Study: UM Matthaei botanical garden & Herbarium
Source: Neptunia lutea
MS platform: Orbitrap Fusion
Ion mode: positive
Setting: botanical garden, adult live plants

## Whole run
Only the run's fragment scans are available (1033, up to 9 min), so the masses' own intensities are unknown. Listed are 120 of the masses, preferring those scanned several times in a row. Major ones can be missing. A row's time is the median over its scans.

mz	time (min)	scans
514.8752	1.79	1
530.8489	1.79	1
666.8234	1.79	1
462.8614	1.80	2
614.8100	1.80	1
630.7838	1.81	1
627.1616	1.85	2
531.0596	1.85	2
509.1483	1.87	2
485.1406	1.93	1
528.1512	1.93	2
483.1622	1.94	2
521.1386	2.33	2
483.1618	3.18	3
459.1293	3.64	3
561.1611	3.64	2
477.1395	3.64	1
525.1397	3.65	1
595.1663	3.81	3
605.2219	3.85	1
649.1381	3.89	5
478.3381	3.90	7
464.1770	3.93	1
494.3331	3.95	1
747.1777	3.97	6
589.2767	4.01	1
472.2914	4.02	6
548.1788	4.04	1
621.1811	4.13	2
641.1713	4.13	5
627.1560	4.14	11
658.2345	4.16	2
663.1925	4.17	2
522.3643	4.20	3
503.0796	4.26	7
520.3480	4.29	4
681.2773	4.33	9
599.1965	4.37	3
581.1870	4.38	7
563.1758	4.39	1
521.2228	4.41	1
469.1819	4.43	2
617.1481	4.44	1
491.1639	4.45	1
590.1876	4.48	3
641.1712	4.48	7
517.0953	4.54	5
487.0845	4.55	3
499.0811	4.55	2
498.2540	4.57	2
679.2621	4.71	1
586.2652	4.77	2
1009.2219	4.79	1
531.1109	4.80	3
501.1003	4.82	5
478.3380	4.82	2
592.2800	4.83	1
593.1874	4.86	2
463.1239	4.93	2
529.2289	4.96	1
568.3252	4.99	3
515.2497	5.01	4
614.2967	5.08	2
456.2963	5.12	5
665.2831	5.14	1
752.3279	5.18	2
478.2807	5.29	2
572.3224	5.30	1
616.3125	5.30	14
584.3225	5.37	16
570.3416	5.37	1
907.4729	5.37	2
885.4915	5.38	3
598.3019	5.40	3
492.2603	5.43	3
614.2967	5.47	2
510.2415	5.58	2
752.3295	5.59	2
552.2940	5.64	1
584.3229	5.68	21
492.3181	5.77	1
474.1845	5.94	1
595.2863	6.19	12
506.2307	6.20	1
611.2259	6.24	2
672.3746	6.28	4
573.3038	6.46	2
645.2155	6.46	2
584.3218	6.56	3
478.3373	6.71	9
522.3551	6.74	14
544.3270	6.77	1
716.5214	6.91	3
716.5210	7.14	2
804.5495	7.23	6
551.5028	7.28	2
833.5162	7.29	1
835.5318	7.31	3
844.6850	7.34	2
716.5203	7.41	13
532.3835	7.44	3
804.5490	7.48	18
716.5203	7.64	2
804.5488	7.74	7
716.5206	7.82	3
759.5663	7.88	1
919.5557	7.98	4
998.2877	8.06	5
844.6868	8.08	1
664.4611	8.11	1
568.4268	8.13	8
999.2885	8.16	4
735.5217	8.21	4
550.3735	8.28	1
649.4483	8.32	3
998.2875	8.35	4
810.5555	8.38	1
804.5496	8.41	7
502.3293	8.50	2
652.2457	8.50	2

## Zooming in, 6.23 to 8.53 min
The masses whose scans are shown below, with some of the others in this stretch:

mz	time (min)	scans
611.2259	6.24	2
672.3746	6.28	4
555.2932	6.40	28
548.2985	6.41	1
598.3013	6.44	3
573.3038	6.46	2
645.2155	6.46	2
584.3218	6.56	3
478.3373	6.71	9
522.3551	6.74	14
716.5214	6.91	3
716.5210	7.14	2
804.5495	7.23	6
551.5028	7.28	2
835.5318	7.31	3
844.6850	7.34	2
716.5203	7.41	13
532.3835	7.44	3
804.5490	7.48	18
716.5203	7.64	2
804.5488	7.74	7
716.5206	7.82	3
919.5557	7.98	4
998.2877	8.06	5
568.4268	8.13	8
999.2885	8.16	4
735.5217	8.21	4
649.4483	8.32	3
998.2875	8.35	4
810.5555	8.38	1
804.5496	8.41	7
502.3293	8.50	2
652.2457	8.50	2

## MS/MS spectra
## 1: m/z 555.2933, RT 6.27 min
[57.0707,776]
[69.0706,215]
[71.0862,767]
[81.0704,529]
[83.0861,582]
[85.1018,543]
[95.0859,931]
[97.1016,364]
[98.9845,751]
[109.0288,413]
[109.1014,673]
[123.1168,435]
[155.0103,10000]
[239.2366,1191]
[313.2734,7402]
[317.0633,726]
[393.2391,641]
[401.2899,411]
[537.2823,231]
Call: Likely the lipid LPI 16:0 (C25H49O12P, [M+H-H2O]+).

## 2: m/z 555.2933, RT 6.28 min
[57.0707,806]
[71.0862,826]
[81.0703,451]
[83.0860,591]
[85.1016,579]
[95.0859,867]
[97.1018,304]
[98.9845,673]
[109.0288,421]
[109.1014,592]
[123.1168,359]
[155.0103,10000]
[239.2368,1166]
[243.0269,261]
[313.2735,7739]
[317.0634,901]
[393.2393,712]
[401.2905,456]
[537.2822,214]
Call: Likely the lipid LPI 16:0 (C25H49O12P, [M+H-H2O]+).

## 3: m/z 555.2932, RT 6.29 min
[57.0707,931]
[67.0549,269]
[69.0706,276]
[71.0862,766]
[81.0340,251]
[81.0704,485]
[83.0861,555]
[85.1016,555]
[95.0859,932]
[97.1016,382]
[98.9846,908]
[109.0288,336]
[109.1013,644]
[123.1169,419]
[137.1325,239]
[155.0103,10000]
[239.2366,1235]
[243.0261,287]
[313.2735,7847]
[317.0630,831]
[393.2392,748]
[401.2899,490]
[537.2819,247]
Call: Likely the lipid LPI 16:0 (C25H49O12P, [M+H-H2O]+).

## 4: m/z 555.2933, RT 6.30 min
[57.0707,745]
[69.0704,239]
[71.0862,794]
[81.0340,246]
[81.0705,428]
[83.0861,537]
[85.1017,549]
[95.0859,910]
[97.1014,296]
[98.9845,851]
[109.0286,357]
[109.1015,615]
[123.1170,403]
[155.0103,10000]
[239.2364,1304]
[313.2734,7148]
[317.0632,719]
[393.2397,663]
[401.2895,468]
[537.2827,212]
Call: Likely the lipid LPI 16:0 (C25H49O12P, [M+H-H2O]+).

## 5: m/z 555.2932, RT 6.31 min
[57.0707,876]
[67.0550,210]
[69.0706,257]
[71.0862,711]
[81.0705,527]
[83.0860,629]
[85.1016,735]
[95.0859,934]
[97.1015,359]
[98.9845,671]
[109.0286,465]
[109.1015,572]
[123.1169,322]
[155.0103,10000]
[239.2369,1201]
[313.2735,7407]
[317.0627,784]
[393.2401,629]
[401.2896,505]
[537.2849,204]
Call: Likely the lipid LPI 16:0 (C25H49O12P, [M+H-H2O]+).

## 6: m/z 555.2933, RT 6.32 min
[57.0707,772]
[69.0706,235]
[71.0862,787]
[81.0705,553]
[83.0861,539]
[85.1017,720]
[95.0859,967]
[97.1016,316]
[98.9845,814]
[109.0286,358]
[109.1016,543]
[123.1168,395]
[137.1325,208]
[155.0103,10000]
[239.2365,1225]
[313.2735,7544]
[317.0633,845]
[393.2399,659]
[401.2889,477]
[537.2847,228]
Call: Likely the lipid LPI 16:0 (C25H49O12P, [M+H-H2O]+).

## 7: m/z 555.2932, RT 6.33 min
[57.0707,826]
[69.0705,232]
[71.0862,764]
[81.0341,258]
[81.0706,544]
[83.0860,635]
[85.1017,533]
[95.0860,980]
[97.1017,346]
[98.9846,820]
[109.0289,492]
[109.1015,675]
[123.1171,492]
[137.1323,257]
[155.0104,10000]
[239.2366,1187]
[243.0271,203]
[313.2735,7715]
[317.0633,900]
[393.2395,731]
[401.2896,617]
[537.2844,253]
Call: Likely the lipid LPI 16:0 (C25H49O12P, [M+H-H2O]+).

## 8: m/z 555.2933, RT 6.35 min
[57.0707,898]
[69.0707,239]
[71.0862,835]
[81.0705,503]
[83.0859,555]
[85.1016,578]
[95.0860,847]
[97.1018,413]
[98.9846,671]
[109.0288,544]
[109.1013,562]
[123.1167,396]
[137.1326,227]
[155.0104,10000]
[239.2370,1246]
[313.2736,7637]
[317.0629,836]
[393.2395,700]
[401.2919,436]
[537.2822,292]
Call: Likely the lipid LPI 16:0 (C25H49O12P, [M+H-H2O]+).

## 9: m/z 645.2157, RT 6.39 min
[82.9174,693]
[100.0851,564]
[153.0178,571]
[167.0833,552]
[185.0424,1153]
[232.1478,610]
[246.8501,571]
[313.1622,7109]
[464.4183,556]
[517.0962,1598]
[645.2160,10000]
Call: Ion formula probably C30H38NaO14+.

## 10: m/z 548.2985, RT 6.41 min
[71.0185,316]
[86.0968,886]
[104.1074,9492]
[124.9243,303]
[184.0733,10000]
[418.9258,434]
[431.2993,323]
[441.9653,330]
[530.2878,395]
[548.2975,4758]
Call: Low-mass fragments fit 104.1074 C5H14NO+, 86.0968 C5H12N+. Ranked ion formulas (unconfirmed): C26H47NO9P+, score 0.71; C33H42NO6+, score 0.22. If right, neutral C26H46NO9P, [M+H]+.

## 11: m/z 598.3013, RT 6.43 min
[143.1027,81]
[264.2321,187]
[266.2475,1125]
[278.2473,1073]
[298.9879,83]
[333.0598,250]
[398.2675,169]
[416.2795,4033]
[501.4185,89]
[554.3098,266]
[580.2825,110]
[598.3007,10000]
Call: Ranked ion formulas (unconfirmed): C33H44NO9+, score 0.57.

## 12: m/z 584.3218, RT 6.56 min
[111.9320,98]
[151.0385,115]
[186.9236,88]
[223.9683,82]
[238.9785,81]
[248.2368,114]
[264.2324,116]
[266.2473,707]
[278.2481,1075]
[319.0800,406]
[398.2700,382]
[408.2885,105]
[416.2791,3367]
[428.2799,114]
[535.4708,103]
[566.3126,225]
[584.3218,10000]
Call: C33H46NO8+; most likely C33H45NO8 as [M+H]+. No structure assigned.

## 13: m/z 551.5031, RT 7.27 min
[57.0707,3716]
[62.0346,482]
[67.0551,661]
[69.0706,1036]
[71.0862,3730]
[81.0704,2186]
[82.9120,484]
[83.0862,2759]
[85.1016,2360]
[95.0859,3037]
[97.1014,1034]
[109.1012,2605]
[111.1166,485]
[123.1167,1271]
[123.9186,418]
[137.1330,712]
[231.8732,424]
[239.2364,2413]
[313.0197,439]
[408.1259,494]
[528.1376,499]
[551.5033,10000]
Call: Composition C35H67O4+; not identified further.

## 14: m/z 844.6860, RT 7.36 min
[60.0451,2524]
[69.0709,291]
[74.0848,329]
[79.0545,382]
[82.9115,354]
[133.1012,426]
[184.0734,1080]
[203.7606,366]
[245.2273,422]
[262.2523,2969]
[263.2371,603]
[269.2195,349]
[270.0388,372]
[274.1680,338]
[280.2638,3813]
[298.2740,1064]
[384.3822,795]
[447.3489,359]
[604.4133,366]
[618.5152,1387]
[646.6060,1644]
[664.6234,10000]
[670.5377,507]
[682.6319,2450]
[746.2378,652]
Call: C48H94NO10+; most likely C48H93NO10 as [M+H]+. No structure assigned.

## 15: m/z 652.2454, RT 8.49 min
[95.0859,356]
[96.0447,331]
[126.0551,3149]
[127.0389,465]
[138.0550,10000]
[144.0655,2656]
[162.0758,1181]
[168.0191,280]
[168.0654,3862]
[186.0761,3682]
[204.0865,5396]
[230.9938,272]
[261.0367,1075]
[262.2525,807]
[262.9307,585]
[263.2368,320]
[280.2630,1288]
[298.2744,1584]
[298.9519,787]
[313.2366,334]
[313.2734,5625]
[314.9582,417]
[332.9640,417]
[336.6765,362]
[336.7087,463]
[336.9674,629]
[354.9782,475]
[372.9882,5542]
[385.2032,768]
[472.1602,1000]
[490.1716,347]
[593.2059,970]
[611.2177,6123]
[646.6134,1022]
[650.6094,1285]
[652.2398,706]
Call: The ion is best explained as C27H42NO17+.

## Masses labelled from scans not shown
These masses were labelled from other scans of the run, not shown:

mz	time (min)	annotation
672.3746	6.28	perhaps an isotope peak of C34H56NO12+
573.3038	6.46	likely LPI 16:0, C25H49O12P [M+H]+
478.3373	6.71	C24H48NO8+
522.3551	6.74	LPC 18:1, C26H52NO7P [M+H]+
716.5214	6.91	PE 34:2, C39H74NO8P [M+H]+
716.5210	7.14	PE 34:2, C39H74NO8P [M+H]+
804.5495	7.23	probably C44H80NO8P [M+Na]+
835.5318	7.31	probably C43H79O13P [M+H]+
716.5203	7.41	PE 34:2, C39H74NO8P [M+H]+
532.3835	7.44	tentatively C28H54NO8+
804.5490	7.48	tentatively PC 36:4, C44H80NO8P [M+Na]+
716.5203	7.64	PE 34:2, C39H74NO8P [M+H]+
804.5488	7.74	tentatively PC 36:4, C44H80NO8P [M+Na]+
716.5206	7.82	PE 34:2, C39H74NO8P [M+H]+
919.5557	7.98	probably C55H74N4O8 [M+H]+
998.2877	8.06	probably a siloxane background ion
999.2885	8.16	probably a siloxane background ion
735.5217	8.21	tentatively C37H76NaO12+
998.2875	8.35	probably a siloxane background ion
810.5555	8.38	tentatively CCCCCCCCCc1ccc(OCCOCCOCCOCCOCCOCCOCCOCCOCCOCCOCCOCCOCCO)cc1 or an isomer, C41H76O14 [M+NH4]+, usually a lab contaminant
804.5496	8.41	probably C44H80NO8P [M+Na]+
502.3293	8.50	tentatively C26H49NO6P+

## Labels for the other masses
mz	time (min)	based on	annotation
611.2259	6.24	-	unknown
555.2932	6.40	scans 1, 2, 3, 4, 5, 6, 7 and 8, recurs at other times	likely LPI 16:0, C25H49O12P [M+H-H2O]+ (perhaps background, or a peak's tail)
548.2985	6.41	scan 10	unknown
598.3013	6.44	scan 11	unknown
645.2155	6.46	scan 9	tentatively C30H38NaO14+
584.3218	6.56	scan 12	probably C33H45NO8 [M+H]+
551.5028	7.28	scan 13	C35H67O4+
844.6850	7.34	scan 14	probably C48H93NO10 [M+H]+
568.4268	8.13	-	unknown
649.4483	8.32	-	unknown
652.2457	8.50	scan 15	C27H42NO17+